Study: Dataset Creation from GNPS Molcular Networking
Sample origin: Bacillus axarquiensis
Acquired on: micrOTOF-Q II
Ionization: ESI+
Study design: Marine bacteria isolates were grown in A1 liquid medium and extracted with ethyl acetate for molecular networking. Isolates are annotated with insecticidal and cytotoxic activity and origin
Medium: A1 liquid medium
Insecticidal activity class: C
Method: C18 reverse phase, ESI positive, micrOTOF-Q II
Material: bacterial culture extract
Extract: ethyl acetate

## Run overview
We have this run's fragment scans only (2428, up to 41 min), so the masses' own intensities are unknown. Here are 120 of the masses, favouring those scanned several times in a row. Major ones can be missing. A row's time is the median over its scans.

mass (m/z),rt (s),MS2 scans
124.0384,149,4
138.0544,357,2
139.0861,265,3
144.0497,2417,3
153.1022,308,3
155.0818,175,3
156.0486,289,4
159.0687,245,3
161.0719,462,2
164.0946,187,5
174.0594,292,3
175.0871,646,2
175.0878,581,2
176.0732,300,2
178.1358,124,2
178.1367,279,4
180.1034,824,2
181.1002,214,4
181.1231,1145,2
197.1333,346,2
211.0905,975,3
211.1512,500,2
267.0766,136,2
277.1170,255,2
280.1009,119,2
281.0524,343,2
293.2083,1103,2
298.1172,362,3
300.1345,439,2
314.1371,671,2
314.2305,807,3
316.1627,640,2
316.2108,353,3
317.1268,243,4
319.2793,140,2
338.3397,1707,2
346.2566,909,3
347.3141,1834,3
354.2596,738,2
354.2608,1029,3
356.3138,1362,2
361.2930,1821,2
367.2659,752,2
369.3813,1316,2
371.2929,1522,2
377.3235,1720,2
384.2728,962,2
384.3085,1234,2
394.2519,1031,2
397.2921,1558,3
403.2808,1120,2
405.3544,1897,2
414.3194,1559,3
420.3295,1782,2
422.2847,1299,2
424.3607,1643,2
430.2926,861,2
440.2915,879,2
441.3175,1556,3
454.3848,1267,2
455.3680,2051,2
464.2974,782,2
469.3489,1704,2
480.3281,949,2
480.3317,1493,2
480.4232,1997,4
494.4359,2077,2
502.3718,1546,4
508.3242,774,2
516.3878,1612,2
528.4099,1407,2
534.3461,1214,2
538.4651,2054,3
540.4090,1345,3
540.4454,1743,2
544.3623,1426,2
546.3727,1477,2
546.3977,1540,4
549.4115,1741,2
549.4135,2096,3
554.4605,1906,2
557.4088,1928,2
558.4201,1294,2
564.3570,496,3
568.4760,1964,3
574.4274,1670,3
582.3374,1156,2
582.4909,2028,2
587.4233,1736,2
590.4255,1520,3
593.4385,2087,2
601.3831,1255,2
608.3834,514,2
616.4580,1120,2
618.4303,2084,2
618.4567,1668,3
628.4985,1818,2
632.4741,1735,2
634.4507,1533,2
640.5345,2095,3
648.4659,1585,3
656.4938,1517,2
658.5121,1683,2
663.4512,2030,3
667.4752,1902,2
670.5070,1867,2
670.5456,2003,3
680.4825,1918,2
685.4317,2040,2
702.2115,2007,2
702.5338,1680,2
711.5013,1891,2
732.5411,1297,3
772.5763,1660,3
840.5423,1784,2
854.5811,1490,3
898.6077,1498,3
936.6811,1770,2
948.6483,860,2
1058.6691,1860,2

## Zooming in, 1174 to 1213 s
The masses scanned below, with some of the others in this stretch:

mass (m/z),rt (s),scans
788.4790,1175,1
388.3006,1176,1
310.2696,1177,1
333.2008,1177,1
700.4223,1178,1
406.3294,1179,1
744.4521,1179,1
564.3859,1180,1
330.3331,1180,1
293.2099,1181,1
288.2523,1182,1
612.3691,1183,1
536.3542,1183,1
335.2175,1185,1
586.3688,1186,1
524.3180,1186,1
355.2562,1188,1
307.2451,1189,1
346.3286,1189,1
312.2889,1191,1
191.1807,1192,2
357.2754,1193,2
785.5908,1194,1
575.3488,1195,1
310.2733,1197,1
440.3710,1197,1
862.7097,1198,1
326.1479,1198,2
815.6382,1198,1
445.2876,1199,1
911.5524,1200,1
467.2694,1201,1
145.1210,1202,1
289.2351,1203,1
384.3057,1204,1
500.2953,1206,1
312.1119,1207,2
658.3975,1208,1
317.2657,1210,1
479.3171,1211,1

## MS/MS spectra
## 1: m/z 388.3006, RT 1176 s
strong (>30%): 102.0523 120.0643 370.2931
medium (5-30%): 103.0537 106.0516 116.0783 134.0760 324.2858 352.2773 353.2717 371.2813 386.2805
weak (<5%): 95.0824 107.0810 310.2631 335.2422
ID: Neutral losses: H2O to 370.2931, 2 H2O to 352.2773. Fragments with one fitting formula: 120.0643 C4H10NO3+. No formula scored well. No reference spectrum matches.

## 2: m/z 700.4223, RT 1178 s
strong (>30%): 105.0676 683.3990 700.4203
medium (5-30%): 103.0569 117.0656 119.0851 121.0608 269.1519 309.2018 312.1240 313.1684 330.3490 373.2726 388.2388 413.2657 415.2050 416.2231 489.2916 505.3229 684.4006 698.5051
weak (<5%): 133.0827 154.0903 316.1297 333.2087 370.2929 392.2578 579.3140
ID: Neutral losses: NH3 to 683.3990. Formula candidates: C42H58N3O6+ 0.09. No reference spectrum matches.

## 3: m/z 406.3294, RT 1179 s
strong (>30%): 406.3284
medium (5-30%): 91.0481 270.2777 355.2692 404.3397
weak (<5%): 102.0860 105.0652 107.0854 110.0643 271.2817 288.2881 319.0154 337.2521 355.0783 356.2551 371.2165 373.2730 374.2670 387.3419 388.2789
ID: Best ion formula, uncertain: C25H44NO3+.

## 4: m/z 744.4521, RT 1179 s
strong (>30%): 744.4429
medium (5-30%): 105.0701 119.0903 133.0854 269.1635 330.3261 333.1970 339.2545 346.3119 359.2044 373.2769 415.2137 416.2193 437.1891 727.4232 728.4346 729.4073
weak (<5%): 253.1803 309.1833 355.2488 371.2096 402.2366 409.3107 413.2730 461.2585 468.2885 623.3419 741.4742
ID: Neutral losses: NH3 to 727.4232. Formula candidates: C44H62N3O7+ 0.10. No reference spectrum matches.

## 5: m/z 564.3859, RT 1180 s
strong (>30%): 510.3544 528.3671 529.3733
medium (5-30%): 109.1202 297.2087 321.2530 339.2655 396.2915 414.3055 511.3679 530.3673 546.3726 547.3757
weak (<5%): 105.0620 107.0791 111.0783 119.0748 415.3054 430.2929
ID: Ion C32H54NO7+, likely [M+H]+ of C32H53NO7; structure open. Confidence 0.83.
Annotated peaks:
- 111.0783 C7H11O+
- 339.2655 C24H35O+
- 396.2915 C19H42NO7+
- 415.3054 C23H43O6+
- 430.2929 C26H40NO4+
- 510.3544 C32H48NO4+ loss of 3 H2O
- 528.3671 C32H50NO5+ loss of 2 H2O
- 546.3726 C32H52NO6+ loss of H2O

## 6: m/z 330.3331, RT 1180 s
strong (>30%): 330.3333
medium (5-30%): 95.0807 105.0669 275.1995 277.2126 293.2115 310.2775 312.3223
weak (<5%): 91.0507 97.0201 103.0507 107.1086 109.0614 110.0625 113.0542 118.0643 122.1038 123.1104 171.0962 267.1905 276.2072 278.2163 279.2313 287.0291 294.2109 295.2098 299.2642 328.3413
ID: Neutral losses: H2O to 312.3223. No formula scored well. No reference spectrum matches.

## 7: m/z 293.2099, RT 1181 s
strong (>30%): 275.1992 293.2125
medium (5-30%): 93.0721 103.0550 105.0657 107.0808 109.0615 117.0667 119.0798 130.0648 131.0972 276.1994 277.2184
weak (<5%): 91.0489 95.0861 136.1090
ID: The ion is C16H30NaO3+. Another ion of the same compound would help confirm this. Confidence 0.93.
Annotated peaks:
- 95.0861 C7H11+
- 103.0550 C8H7+
- 109.0615 C5H10NaO+
- 275.1992 C16H28NaO2+ loss of H2O

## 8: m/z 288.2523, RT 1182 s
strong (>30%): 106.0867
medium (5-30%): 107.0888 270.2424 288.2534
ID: Tentatively Lauryl diethanolamide, CCCCCCCCCCCC(=O)N(CCO)CCO or a related isomer (C16H33NO3, [M+H]+). Confidence 0.56. Likely class: Fatty Acyls.
Annotated peaks:
- 106.0867 C4H12NO2+
- 270.2424 C16H32NO2+ loss of H2O
- 288.2534 precursor

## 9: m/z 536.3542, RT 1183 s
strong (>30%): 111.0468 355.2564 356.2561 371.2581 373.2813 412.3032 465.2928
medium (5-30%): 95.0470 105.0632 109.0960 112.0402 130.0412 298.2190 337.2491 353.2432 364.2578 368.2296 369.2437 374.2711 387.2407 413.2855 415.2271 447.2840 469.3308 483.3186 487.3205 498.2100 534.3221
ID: Fragments with one fitting formula: 112.0402 C5H6NO2+. No formula scored well. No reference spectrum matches.

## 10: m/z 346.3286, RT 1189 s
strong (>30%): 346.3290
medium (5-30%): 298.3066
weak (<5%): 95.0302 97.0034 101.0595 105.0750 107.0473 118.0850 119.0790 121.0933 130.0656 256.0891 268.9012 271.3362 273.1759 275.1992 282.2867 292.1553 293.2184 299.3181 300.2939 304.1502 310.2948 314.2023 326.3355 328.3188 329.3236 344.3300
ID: Best ion formula, uncertain: C20H44NO3+. Confidence 0.51.
Annotated peaks:
- 101.0595 C5H9O2+
- 118.0850 C5H12NO2+
- 298.3066 C19H40NO+ loss of CH4O2
- 328.3188 C20H42NO2+ loss of H2O
- 346.3290 precursor

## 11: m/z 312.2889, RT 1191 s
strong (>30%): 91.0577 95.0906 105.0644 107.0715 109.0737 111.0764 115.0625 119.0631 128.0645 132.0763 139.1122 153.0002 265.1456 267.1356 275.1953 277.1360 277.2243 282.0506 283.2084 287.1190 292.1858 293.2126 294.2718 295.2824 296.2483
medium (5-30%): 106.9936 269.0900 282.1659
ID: Best ion formula, uncertain: C19H38NO2+. Some main peaks are unassigned, so the spectrum may be mixed.

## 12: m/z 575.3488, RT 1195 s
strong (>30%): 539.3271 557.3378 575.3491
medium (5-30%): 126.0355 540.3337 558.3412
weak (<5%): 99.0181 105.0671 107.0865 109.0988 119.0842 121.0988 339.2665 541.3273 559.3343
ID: Best ion formula, uncertain: C32H51N2O5S+. Confidence 0.67. Likely class: Steroids and steroid derivatives.
Annotated peaks:
- 99.0181 C3H3N2O2+
- 105.0671 C3H9N2O2+
- 107.0865 C8H11+
- 109.0988 C8H13+
- 119.0842 C9H11+
- 121.0988 C9H13+
- 126.0355 C6H8NS+
- 539.3271 C32H47N2O3S+ loss of 2 H2O
- 557.3378 C32H49N2O4S+ loss of H2O
- 575.3491 precursor
Candidates for C32H50N2O5S [M+H]+, with the chance of each:
- CC(CCC(=O)NCCc1ccc(S(N)(=O)=O)cc1)C1CCC2C3CCC4CC(O)CCC4(C)C3CC(O)C12C (13%)
- CC(CCC(=O)NCCc1ccc(S(N)(=O)=O)cc1)C1CCC2C3C(O)CC4CC(O)CCC4(C)C3CCC12C (8%)
- COC(=O)c1nc(NC(=O)CCC(C)C2CCC3C4CCC5CC(O)CCC5(C)C4CC(O)C23C)sc1C(C)C (4%)
- something else (75%)

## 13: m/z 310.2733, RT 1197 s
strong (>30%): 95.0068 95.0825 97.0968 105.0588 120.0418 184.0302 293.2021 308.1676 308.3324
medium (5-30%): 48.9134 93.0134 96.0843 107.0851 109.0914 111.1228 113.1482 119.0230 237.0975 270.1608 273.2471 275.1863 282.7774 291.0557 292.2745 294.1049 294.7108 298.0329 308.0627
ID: Best ion formula, uncertain: C19H36NO2+. Some main peaks are unassigned, so the spectrum may be mixed.

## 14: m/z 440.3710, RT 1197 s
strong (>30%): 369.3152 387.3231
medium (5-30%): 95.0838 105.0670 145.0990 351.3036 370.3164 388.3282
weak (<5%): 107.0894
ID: Tentatively CC(CCC(C)(C)O)C1CCC2C3C(O)CC4CC(O)CCC4(C)C3CC(O)C12C or a related isomer (C26H46O4, [M+NH4]+). Confidence 0.50. Likely class: Steroids and steroid derivatives.
Annotated peaks:
- 95.0838 C7H11+
- 145.0990 C11H13+
- 351.3036 C26H39+
- 369.3152 C26H41O+
- 387.3231 C26H43O2+ loss of 2 H2O + NH3
Candidates for C26H46O4 [M+NH4]+, with the chance of each:
- CC(CCC(C)(C)O)C1CCC2C3C(O)CC4CC(O)CCC4(C)C3CC(O)C12C (41%)
- CCC(O)CCC(C)C1CCC2C3C(O)CC4CC(O)CCC4(C)C3CC(O)C12C (10%)
- something else (49%)

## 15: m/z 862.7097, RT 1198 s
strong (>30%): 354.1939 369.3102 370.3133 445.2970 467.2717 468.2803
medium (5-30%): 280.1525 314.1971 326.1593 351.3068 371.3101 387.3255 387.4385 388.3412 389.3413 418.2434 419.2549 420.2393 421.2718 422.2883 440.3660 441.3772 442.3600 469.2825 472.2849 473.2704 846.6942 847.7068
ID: Comes out with scan 14, and the two masses fit one molecule, C26H46O4, as [M+NH4]+ there and [2M+NH4]+ here. So this ion is probably C52H96NO8+.
Annotated peaks:
- 280.1525 C15H22NO4+
- 314.1971 C16H28NO5+
- 326.1593 C16H24NO6+
- 351.3068 C26H39+
- 369.3102 C26H41O+
- 371.3101 C22H43O4+
- 387.3255 C26H43O2+
- 388.3412 C22H46NO4+
- 389.3413 C26H45O2+
- 418.2434 C20H36NO8+
- 419.2549 C28H35O3+
- 420.2393 C23H34NO6+
- 421.2718 C28H37O3+
- 422.2883 C24H40NO5+

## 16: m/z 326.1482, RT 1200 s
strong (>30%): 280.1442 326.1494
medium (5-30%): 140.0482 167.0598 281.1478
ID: The ion is C18H20N3O3+. Confidence 1.00.
Annotated peaks:
- 140.0482 C10H6N+
- 167.0598 C11H7N2+
- 280.1442 C17H18N3O+ loss of CH2O2
- 326.1494 precursor

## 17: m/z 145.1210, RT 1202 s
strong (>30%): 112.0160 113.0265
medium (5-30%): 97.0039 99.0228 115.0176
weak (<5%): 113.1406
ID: Ion C8H17O2+, likely [M+H]+ of C8H16O2; structure open. Some main peaks are unassigned, so the spectrum may be mixed.

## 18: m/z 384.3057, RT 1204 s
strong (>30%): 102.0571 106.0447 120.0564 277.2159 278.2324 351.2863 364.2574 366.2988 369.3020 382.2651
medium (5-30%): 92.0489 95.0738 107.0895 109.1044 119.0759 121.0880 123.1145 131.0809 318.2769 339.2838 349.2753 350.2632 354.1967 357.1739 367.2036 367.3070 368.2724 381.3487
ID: Neutral losses: CH3NO to 339.2838. No formula scored well. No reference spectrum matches.

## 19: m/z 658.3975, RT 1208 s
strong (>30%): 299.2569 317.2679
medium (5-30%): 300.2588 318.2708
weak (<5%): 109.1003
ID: Best ion formula, uncertain: C30H60NO14+.
Annotated peaks:
- 109.1003 C8H13+
- 299.2569 C18H35O3+
- 317.2679 C18H37O4+

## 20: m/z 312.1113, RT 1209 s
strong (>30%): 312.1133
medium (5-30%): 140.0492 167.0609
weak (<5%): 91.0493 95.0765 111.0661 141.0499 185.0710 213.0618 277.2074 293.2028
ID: Best ion formula, uncertain: C20H14N3O+. Confidence 0.60.
Annotated peaks:
- 140.0492 C10H6N+
- 167.0609 C11H7N2+
- 185.0710 C11H9N2O+
- 312.1133 precursor
Candidates for C20H13N3O [M+H]+, with the chance of each:
- (1H-Indol-3-yl)(9H-pyrido[3,4-b]indol-1-yl)methanone, O=C(c1c[nH]c2ccccc12)c1nccc2c1[nH]c1ccccc12 (39%)
- Marinoquinoline F, O=C(c1c[nH]c2ccccc12)c1nc2ccccc2c2cc[nH]c12 (6%)
- something else (55%)

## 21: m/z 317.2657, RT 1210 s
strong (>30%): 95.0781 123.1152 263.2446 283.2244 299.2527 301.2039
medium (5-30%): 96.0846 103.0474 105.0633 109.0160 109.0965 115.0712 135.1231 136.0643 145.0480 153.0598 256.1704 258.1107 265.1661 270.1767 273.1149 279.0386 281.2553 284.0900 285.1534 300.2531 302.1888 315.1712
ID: Best ion formula, uncertain: C18H37O4+. This scan alone may not settle the call.

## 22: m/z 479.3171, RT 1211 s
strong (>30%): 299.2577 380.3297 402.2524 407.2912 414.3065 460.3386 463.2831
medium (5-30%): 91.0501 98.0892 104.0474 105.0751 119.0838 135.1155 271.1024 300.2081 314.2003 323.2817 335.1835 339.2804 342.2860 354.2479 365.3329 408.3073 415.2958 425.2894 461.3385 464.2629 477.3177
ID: Neutral losses: 3 H2O to 425.2894, C6H12O6 to 299.2577. No formula scored well. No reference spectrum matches.

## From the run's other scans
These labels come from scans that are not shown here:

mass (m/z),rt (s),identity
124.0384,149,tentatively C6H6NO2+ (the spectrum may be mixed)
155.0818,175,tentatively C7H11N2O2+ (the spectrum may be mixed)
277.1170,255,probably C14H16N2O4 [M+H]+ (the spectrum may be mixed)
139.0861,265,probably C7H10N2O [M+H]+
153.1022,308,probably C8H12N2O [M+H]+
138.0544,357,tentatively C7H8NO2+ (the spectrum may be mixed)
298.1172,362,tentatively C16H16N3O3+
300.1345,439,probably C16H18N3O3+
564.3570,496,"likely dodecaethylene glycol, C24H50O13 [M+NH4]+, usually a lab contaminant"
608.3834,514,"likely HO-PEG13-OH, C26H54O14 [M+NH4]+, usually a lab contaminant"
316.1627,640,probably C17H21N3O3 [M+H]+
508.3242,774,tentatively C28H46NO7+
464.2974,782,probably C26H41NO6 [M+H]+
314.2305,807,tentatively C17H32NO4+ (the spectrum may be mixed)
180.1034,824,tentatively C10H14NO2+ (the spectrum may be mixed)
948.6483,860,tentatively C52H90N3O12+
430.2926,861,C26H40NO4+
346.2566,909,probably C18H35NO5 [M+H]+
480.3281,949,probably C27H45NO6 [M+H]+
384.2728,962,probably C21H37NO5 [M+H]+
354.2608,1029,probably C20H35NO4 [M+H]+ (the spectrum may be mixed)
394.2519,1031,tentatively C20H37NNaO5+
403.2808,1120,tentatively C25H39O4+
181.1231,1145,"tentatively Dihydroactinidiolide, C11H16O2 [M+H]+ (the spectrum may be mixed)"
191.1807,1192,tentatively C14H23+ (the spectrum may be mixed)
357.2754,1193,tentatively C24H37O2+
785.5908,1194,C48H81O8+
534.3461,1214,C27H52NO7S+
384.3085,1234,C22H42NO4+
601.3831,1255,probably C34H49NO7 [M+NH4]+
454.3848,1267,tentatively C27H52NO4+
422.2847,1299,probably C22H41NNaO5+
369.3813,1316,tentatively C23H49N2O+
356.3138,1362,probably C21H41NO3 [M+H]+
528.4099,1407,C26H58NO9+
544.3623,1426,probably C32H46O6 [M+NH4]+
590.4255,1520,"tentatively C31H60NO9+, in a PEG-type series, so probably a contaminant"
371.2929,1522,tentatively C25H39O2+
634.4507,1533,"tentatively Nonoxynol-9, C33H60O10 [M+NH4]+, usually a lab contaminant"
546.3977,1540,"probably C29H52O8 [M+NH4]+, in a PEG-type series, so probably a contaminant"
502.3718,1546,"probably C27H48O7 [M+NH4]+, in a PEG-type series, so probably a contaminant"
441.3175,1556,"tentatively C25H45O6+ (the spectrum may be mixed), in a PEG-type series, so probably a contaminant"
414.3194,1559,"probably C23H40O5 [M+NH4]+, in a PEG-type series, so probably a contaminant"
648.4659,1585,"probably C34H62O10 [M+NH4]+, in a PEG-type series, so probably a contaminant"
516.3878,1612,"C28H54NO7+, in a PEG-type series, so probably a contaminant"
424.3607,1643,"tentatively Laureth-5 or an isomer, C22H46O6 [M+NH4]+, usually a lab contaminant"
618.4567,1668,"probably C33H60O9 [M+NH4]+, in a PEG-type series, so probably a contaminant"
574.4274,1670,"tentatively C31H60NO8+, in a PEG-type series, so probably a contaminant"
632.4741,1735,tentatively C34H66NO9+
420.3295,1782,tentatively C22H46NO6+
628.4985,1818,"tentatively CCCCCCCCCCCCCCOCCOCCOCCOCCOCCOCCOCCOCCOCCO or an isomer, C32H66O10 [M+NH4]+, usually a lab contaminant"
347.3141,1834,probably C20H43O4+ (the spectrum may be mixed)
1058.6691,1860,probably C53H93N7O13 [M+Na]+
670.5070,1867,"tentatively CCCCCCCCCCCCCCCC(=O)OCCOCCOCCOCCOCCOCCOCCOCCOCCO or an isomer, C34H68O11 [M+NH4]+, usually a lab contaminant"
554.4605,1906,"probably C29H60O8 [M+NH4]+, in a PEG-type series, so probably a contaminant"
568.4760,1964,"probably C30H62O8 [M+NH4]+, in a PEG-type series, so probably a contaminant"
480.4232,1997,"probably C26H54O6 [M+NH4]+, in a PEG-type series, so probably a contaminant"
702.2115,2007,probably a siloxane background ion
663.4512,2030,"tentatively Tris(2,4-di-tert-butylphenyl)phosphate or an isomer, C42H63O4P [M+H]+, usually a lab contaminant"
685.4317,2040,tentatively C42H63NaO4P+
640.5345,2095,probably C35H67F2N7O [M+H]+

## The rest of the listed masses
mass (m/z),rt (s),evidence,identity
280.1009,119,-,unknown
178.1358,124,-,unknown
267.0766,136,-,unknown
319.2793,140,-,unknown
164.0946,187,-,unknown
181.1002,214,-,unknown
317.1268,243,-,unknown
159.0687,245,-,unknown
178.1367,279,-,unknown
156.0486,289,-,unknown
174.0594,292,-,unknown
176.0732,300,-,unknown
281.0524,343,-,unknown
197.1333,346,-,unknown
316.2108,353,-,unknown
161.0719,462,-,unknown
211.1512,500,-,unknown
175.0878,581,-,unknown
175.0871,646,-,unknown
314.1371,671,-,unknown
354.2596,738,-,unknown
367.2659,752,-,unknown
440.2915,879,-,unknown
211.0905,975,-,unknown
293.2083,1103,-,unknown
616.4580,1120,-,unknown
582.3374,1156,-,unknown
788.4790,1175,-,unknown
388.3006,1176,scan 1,unknown
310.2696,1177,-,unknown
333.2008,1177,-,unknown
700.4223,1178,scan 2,unknown
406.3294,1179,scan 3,tentatively C25H44NO3+
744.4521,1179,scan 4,unknown
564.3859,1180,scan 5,probably C32H53NO7 [M+H]+
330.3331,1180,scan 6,unknown
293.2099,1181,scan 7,probably C16H30NaO3+
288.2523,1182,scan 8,"tentatively Lauryl diethanolamide or an isomer, C16H33NO3 [M+H]+, usually a lab contaminant"
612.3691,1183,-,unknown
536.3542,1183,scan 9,unknown
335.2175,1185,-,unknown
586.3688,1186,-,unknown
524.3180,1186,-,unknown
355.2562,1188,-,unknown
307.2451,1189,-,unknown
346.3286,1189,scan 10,tentatively C20H44NO3+
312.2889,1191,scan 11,tentatively C19H38NO2+ (the spectrum may be mixed)
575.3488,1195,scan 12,tentatively C32H51N2O5S+
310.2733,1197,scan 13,tentatively C19H36NO2+ (the spectrum may be mixed)
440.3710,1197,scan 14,"tentatively CC(CCC(C)(C)O)C1CCC2C3C(O)CC4CC(O)CCC4(C)C3CC(O)C12C or an isomer, C26H46O4 [M+NH4]+"
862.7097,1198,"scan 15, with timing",probably [2M+NH4]+ of the molecule that gives 440.3710 (C26H46O4)
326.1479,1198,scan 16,C18H20N3O3+
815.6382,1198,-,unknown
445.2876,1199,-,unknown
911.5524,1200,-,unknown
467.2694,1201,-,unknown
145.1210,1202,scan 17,probably C8H16O2 [M+H]+ (the spectrum may be mixed)
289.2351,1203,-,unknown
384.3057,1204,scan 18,unknown
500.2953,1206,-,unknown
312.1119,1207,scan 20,tentatively C20H14N3O+
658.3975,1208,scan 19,tentatively C30H60NO14+
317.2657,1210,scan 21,tentatively C18H37O4+
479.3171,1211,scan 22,unknown
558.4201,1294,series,"likely a PEG-type polymer or detergent, one of a series 44.026 Da apart in neutral mass"
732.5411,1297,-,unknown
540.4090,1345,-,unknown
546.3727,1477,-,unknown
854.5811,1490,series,"likely a PEG-type polymer or detergent, one of a series 44.026 Da apart in neutral mass"
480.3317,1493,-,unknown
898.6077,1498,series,"likely a PEG-type polymer or detergent, one of a series 44.026 Da apart in neutral mass"
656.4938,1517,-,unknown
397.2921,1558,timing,"probably [M+H]+ of the molecule that gives 414.3194 (C23H40O5), in a PEG-type series, so probably a contaminant"
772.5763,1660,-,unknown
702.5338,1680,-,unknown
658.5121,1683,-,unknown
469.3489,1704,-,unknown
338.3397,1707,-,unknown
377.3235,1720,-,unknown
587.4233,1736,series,"likely a PEG-type polymer or detergent, one of a series 44.026 Da apart in neutral mass"
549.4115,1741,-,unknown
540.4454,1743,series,"likely a PEG-type polymer or detergent, one of a series 44.026 Da apart in neutral mass"
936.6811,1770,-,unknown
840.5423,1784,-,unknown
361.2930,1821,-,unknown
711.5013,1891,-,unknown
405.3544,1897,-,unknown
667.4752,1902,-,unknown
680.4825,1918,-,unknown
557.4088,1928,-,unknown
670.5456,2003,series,"likely a PEG-type polymer or detergent, one of a series 44.026 Da apart in neutral mass"
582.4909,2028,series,"likely a PEG-type polymer or detergent, one of a series 44.026 Da apart in neutral mass"
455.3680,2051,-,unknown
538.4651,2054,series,"likely a PEG-type polymer or detergent, one of a series 44.026 Da apart in neutral mass"
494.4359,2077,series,"likely a PEG-type polymer or detergent, one of a series 44.026 Da apart in neutral mass"
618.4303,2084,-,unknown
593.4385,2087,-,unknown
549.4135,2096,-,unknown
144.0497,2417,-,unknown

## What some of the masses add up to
- At 1197 s, 2 masses probably come from one molecule, tentatively CC(CCC(C)(C)O)C1CCC2C3C(O)CC4CC(O)CCC4(C)C3CC(O)C12C or an isomer (C26H46O4): 440.3710 [M+NH4]+ and 862.7097 [2M+NH4]+.
- At 1559 s, 2 masses probably come from one molecule, C23H40O5, in a PEG-type series, so probably a contaminant: 414.3194 [M+NH4]+ and 397.2921 [M+H]+.